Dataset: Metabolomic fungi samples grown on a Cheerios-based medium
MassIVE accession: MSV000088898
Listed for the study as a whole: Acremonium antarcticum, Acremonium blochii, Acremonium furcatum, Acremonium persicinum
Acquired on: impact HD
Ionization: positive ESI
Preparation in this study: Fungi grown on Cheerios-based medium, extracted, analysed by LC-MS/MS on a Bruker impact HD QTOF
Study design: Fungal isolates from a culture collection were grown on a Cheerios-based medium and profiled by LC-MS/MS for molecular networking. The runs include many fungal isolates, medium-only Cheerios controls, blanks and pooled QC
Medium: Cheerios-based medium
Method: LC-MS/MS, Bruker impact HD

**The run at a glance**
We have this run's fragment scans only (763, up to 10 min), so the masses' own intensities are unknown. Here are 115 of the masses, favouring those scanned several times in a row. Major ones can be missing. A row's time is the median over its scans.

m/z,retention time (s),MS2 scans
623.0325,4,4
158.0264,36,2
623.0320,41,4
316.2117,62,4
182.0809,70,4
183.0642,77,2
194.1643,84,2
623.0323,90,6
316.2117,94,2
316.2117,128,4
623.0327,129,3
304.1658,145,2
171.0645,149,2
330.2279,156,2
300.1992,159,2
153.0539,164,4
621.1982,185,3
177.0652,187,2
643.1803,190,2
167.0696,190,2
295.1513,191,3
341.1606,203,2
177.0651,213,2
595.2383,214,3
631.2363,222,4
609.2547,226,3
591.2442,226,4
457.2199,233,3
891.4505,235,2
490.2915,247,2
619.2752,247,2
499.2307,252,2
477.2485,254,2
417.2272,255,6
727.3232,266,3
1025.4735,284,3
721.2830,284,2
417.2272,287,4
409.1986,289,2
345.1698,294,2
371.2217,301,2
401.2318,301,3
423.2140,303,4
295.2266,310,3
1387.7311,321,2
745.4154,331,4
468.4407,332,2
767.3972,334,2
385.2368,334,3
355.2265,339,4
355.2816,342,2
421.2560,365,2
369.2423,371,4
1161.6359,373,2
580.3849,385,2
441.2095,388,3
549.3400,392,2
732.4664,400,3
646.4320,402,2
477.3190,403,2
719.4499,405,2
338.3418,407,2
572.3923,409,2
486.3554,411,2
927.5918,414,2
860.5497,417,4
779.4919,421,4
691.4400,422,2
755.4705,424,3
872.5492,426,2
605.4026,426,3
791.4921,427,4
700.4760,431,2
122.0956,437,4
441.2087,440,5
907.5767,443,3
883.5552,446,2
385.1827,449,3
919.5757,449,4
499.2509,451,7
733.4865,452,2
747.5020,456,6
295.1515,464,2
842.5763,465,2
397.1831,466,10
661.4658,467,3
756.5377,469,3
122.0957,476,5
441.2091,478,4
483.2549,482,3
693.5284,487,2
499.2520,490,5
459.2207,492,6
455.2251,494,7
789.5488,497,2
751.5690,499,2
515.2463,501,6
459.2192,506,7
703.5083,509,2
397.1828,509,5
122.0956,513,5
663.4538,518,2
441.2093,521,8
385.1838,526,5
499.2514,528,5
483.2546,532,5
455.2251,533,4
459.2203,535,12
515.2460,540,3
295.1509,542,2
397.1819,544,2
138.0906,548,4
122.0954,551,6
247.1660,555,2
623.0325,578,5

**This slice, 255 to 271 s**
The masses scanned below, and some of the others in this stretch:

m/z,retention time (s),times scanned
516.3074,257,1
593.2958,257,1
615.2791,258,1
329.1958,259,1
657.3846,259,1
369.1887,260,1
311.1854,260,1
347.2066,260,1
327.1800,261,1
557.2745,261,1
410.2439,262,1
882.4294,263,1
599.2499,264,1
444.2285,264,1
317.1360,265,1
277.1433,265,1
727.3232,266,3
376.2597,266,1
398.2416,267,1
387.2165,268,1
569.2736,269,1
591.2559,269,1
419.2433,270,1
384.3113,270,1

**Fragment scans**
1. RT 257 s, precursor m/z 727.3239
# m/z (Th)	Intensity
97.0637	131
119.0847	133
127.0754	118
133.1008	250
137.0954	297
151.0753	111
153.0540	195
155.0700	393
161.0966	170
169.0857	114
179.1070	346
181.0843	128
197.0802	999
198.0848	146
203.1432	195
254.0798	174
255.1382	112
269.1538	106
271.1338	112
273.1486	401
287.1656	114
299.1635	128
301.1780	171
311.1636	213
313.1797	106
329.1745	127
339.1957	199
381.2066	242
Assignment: Small ions: 169.0857 C9H13O3+, 155.0700 C8H11O3+, 153.0540 C8H9O3+, 151.0753 C9H11O2+, 137.0954 C9H13O+, 133.1008 C10H13+, 119.0847 C9H11+.

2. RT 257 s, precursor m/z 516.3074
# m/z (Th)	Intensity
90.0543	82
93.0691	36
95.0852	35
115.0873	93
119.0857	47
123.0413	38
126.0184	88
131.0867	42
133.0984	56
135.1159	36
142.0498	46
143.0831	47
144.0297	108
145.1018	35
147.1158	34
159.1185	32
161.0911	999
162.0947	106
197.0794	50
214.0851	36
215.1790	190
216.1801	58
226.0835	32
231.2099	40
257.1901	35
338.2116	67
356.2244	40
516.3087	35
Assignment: Small ions: 161.0911 C6H13N2O3+, 126.0184 C5H4NO3+, 90.0543 C3H8NO2+.

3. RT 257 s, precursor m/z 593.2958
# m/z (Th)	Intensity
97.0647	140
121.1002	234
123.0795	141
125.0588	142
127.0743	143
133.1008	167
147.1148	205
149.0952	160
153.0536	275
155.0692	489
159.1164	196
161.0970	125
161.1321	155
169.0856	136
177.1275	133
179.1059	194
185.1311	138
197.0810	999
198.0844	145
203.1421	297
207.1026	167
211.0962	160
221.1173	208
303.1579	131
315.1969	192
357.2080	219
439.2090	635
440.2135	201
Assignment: Small ions: 169.0856 C9H13O3+, 161.1321 C12H17+, 159.1164 C12H15+, 155.0692 C8H11O3+, 153.0536 C8H9O3+, 149.0952 C10H13O+, 133.1008 C10H13+, 125.0588 C7H9O2+, 97.0647 C6H9O+.

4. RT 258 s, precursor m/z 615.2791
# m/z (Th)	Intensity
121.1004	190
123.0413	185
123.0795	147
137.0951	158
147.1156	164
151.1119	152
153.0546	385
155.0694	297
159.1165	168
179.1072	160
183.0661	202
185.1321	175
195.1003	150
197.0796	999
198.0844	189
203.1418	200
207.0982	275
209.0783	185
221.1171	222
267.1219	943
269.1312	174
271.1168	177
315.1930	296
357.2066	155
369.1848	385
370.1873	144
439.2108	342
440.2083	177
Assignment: Small ions: 159.1165 C12H15+, 155.0694 C8H11O3+, 137.0951 C9H13O+, 121.1004 C9H13+.

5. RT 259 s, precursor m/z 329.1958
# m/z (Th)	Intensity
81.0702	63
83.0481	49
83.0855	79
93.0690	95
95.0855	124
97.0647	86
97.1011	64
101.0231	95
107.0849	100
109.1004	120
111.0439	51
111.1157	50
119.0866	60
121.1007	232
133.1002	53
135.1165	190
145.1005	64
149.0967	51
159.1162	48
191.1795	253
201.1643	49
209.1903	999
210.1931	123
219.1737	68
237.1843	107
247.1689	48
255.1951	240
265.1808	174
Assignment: CCCCCCCCCCC(C(=O)O)C1(C(=O)O)CCC(=O)O1 or a close isomer (C17H28O6, [M+H]+). Confidence 0.93.
Fragment ions: 255.1951: C15H27O3+; 247.1689: C16H23O2+; 237.1843: C15H25O2+; 219.1737: C15H23O+; 191.1795: C14H23+; 159.1162: C12H15+; 145.1005: C11H13+; 135.1165: C10H15+; 133.1002: C10H13+; 121.1007: C9H13+; 111.1157: C8H15+; 111.0439: C6H7O2+; 109.1004: C8H13+; 107.0849: C8H11+; 101.0231: C4H5O3+; 97.1011: C7H13+; 97.0647: C6H9O+; 95.0855: C7H11+; 93.0690: C7H9+; 83.0855: C6H11+; 83.0481: C5H7O+; 81.0702: C6H9+

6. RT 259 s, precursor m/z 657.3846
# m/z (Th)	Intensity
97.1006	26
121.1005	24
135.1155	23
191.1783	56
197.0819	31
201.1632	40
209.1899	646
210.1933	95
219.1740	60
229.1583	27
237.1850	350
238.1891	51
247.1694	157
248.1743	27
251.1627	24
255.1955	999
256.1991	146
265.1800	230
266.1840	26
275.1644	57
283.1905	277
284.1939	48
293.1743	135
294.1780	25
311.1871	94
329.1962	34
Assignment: Comes out with scan 5, and together they fit one molecule, C17H28O6, as [M+H]+ there and [2M+H]+ here. So this ion is probably C34H57O12+.

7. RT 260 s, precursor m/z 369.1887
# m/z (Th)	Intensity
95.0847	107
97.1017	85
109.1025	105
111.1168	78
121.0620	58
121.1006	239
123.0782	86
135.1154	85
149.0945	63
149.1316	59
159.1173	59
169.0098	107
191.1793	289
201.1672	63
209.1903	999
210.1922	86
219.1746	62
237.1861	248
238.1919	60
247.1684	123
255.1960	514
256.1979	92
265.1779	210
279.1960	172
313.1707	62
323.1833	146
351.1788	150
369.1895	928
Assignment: Precursor loses CH2O2 to 323.1833. Small ions: 149.1316 C11H17+, 121.1006 C9H13+, 111.1168 C8H15+, 95.0847 C7H11+.

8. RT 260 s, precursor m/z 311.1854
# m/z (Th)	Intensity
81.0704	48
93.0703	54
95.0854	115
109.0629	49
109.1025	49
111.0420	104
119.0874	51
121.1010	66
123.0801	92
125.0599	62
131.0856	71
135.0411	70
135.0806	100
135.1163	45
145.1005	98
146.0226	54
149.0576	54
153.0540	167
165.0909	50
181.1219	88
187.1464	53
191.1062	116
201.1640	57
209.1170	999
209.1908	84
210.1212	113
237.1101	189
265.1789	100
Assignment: Tentative composition C17H27O5+. This scan alone may not settle the call. Confidence 0.83.
Structure candidates for C17H26O5 [M+H]+, most likely first: Botrydial, CC(=O)OC1CC(C)C(C=O)C2(O)C1C(C)(C)CC2(C)C=O, p=17%; not listed, p=83%
Fragment ions: 265.1789: C16H25O3+; 209.1170: C12H17O3+; 191.1062: C12H15O2+; 187.1464: C14H19+; 181.1219: C11H17O2+; 165.0909: C10H13O2+; 153.0540: C8H9O3+; 145.1005: C11H13+; 135.1163: C10H15+; 135.0806: C9H11O+; 131.0856: C10H11+; 125.0599: C7H9O2+; 121.1010: C9H13+; 95.0854: C7H11+; 93.0703: C7H9+; 81.0704: C6H9+

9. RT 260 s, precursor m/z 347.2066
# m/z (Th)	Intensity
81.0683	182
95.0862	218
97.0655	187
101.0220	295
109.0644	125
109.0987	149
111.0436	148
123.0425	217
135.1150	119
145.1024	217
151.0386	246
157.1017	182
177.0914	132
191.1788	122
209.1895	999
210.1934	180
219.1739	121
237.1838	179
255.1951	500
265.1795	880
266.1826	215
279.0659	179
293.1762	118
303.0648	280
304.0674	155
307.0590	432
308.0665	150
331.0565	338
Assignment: Tentative composition C17H31O7+. This ion alone may not settle the call.

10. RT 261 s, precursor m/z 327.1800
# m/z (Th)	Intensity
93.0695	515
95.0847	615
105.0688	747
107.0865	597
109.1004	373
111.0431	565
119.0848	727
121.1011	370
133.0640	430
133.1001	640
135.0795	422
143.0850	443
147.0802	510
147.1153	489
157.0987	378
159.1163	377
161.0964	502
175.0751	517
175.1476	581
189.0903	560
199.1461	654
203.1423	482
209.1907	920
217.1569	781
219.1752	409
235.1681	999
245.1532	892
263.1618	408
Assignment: Likely formula C17H26O6 ([M+H]+, ion C17H27O6+). Confidence 0.82.
Structure candidates for C17H26O6 [M+H]+, most likely first: 2-(1-carboxyundec-10-enyl)-5-oxooxolane-2-carboxylic acid, C=CCCCCCCCCC(C(=O)O)C1(C(=O)O)CCC(=O)O1, p=29%; CCCCCCC1C=CC(C(C)C(=O)O)C(C(=O)O)C1C(=O)O, p=4%; CCCCCCC1C=CC(CCC(=O)O)C(C(=O)O)C1C(=O)O, p=3%; not listed, p=64%
Fragment ions: 245.1532: C16H21O2+; 235.1681: C15H23O2+; 203.1423: C14H19O+; 175.1476: C13H19+; 175.0751: C11H11O2+; 161.0964: C11H13O+; 159.1163: C12H15+; 147.1153: C11H15+; 147.0802: C10H11O+; 143.0850: C11H11+; 135.0795: C9H11O+; 133.1001: C10H13+; 133.0640: C9H9O+; 121.1011: C9H13+; 119.0848: C9H11+; 111.0431: C6H7O2+; 109.1004: C8H13+; 105.0688: C8H9+; 95.0847: C7H11+; 93.0695: C7H9+

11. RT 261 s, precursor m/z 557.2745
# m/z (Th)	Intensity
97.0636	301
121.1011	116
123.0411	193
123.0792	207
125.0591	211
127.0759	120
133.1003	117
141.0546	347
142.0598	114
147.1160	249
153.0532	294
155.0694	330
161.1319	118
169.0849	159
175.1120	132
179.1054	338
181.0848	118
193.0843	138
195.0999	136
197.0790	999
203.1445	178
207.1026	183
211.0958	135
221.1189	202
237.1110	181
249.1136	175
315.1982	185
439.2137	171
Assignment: Small ions: 161.1319 C12H17+, 155.0694 C8H11O3+, 147.1160 C11H15+, 133.1003 C10H13+, 125.0591 C7H9O2+, 121.1011 C9H13+.

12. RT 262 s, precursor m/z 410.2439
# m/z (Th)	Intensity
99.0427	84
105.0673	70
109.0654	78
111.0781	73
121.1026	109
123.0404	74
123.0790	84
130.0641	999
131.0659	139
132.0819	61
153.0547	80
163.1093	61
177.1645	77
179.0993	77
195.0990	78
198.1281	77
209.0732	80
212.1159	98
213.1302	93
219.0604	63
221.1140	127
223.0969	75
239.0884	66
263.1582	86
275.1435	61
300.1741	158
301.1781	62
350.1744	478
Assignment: Tentative composition C24H32N3O3+. Confidence 0.67. Class: Indoles and derivatives.
Fragment ions: 350.1744: C22H24NO3+; 300.1741: C22H22N+; 153.0547: C8H9O3+; 130.0641: C9H8N+; 109.0654: C7H9O+

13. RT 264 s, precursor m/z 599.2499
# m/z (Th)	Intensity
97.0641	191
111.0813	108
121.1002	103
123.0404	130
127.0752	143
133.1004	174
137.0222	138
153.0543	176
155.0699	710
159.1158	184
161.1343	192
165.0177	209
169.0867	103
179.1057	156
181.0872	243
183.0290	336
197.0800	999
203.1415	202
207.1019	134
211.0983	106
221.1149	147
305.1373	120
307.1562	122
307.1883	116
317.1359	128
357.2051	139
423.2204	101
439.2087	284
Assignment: Small ions: 159.1158 C12H15+, 155.0699 C8H11O3+, 153.0543 C8H9O3+, 133.1004 C10H13+, 127.0752 C7H11O2+, 97.0641 C6H9O+.

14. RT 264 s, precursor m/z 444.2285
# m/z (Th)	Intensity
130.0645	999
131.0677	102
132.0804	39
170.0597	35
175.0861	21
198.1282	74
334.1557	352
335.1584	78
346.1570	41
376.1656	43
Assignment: [M+H]+ of C27H29N3O3; probably Puberulin, C=CC(C)(C)C12CC3C(=O)NC(Cc4ccccc4)C(=O)N3C1N(C(C)=O)c1ccccc12 or a near isomer. Confidence 0.77. Class: Indoles and derivatives.
Fragment ions: 346.1570: C26H20N+; 334.1557: C22H22O3+•; 130.0645: C9H8N+

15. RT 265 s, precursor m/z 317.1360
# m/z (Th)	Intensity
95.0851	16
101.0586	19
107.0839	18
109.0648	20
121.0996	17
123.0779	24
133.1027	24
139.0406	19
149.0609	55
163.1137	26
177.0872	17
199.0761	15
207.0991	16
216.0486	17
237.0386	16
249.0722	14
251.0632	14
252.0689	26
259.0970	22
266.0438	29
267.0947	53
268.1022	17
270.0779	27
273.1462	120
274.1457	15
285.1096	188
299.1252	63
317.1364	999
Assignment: Likely formula C16H22O5 ([M+Na]+, ion C16H22NaO5+).

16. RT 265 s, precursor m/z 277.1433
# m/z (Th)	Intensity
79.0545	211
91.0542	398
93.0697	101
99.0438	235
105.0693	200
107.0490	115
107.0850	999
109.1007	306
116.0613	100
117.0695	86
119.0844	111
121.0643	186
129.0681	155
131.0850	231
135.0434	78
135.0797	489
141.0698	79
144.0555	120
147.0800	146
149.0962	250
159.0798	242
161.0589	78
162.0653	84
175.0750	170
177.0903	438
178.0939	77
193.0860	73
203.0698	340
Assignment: Ion formula C16H21O4+; adduct and structure open. Confidence 1.00.
Fragment ions: 203.0698: C12H11O3+; 193.0860: C11H13O3+; 177.0903: C11H13O2+; 175.0750: C11H11O2+; 161.0589: C10H9O2+; 159.0798: C11H11O+; 149.0962: C10H13O+; 147.0800: C10H11O+; 144.0555: C10H8O+•; 141.0698: C11H9+; 135.0797: C9H11O+; 135.0434: C8H7O2+; 131.0850: C10H11+; 121.0643: C8H9O+; 119.0844: C9H11+; 117.0695: C9H9+; 116.0613: C9H8+•; 109.1007: C8H13+; 107.0850: C8H11+; 107.0490: C7H7O+; 105.0693: C8H9+; 99.0438: C5H7O2+; 93.0697: C7H9+; 91.0542: C7H7+; 79.0545: C6H7+

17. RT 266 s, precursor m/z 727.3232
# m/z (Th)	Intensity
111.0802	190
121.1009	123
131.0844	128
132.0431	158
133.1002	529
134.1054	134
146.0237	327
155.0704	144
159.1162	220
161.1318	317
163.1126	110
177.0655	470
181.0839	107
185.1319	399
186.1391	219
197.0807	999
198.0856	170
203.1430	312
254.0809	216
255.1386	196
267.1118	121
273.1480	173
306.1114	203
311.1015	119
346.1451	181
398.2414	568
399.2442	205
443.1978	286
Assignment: Small ions: 161.1318 C12H17+, 159.1162 C12H15+, 133.1002 C10H13+, 121.1009 C9H13+, 111.0802 C7H11O+.

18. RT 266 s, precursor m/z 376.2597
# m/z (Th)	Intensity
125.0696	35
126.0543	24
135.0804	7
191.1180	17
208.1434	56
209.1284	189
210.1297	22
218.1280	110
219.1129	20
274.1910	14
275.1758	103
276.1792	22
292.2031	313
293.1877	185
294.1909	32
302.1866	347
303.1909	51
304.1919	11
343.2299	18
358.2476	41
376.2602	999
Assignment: [M+H]+ of C21H33N3O3, probably CC(C)(C)C(=O)Nc1cc(NC(=O)C(C)(C)C)cc(NC(=O)C(C)(C)C)c1. Confidence 0.71. Class: Benzene and substituted derivatives.
Structure candidates for C21H33N3O3 [M+H]+, most likely first: CC(C)(C)C(=O)Nc1cc(NC(=O)C(C)(C)C)cc(NC(=O)C(C)(C)C)c1, p=71%; not listed, p=29%
Fragment ions: 376.2602: C21H34N3O3+ (precursor); 358.2476: C21H32N3O2+; 302.1866: C19H26O3+•; 293.1877: C19H23N3+•; 292.2031: C18H28O3+•; 274.1910: C16H24N3O+; 219.1129: C12H15N2O2+; 218.1280: C12H16N3O+; 209.1284: C11H17N2O2+; 208.1434: C11H18N3O+; 191.1180: C11H15N2O+; 126.0543: C6H8NO2+; 125.0696: C6H9N2O+

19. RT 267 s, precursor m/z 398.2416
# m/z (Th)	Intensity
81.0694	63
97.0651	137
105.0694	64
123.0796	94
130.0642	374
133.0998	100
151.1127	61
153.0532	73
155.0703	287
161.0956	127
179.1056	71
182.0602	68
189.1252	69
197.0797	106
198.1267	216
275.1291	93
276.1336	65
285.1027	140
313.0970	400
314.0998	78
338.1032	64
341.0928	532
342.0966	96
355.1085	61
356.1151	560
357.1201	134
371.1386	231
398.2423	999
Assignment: Appears at about the same time as scan 18, and together they fit one molecule, C21H33N3O3, as [M+H]+ there and [M+Na]+ here. From this scan alone: Small ions: 130.0642 C9H8N+, 105.0694 C8H9+, 81.0694 C6H9+.

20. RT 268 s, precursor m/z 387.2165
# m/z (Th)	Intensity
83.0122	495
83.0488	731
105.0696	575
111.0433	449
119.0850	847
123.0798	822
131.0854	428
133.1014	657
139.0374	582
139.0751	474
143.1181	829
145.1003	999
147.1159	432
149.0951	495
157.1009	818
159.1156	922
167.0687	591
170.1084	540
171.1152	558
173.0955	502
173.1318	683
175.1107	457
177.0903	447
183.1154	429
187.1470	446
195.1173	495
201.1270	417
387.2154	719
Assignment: Likely formula C23H30O5 ([M+H]+, ion C23H31O5+). Confidence 0.83.
Structure candidates for C23H30O5 [M+H]+, most likely first: Nordeoxyverrucosidin, COc1cc(=O)oc(C(C)=CC(C)=CC(C)=CC2(C)OC(C)C3(C)OC23)c1C, p=20%; CC(=CC(C)=CC1(C)OC(C)C2(C)OC12)C=C(C)c1oc(=O)c(C)c(O)c1C (in silico), p=13%; not listed, p=67%
Fragment ions: 387.2154: C23H31O5+ (precursor); 201.1270: C14H17O+; 187.1470: C14H19+; 183.1154: C14H15+; 177.0903: C11H13O2+; 175.1107: C12H15O+; 173.1318: C13H17+; 173.0955: C12H13O+; 171.1152: C13H15+; 170.1084: C13H14+•; 167.0687: C9H11O3+; 159.1156: C12H15+; 157.1009: C12H13+; 149.0951: C10H13O+; 147.1159: C11H15+; 145.1003: C11H13+; 139.0751: C8H11O2+; 133.1014: C10H13+; 131.0854: C10H11+; 119.0850: C9H11+; 111.0433: C6H7O2+; 105.0696: C8H9+; 83.0488: C5H7O+; 83.0122: C4H3O2+

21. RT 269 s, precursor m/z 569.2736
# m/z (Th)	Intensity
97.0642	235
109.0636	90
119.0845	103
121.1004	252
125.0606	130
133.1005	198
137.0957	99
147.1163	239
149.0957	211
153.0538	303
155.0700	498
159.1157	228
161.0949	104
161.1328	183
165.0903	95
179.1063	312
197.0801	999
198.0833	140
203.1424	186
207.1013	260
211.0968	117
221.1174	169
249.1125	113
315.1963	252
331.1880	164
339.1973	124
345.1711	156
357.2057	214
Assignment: Small ions: 165.0903 C10H13O2+, 155.0700 C8H11O3+, 153.0538 C8H9O3+, 149.0957 C10H13O+, 147.1163 C11H15+, 137.0957 C9H13O+, 133.1005 C10H13+, 121.1004 C9H13+, 97.0642 C6H9O+.

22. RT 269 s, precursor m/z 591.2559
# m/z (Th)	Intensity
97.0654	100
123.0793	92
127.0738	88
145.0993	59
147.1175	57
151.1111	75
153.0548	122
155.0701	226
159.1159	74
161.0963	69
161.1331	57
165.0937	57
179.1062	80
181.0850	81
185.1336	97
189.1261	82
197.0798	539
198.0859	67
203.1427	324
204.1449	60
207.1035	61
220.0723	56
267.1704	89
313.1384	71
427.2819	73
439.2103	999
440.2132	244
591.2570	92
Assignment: Small ions: 159.1159 C12H15+, 155.0701 C8H11O3+, 151.1111 C10H15O+.

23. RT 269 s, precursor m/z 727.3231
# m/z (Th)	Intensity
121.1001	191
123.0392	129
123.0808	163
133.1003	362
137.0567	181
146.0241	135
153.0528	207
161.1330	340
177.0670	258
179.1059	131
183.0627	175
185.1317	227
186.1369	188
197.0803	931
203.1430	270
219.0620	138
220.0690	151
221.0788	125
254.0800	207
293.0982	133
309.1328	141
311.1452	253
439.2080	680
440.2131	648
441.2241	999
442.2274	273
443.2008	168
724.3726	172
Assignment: Small ions: 133.1003 C10H13+.

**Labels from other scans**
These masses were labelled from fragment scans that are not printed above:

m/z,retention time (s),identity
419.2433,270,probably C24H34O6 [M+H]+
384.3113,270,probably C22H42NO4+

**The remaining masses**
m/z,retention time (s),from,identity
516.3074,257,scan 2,unknown
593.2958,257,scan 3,unknown
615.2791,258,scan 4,unknown
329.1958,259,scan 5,"CCCCCCCCCCC(C(=O)O)C1(C(=O)O)CCC(=O)O1 or an isomer, C17H28O6 [M+H]+"
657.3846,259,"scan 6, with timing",probably [2M+H]+ of the molecule that gives 329.1958 (CCCCCCCCCCC(C(=O)O)C1(C(=O)O)CCC(=O)O1 or an isomer)
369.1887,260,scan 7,unknown
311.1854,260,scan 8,tentatively C17H27O5+
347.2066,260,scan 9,tentatively C17H31O7+
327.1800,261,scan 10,probably C17H26O6 [M+H]+
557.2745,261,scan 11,unknown
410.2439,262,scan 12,tentatively C24H32N3O3+
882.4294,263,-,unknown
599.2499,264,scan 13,unknown
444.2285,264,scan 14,"likely Puberulin or an isomer, C27H29N3O3 [M+H]+"
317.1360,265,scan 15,probably C16H22O5 [M+Na]+
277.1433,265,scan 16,C16H21O4+
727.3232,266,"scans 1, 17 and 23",unknown
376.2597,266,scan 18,"likely CC(C)(C)C(=O)Nc1cc(NC(=O)C(C)(C)C)cc(NC(=O)C(C)(C)C)c1, C21H33N3O3 [M+H]+, usually a lab contaminant"
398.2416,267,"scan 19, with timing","probably [M+Na]+ of the molecule that gives 376.2597 (C21H33N3O3), usually a lab contaminant"
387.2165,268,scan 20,probably C23H30O5 [M+H]+
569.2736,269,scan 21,unknown
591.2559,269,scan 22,unknown

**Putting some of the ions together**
- At 259 s, 2 masses probably come from one molecule, CCCCCCCCCCC(C(=O)O)C1(C(=O)O)CCC(=O)O1 or an isomer (C17H28O6): 329.1958 [M+H]+ and 657.3846 [2M+H]+.
- At 266 s, 2 masses probably come from one molecule, likely CC(C)(C)C(=O)Nc1cc(NC(=O)C(C)(C)C)cc(NC(=O)C(C)(C)C)c1 (C21H33N3O3), usually a lab contaminant: 376.2597 [M+H]+ and 398.2416 [M+Na]+.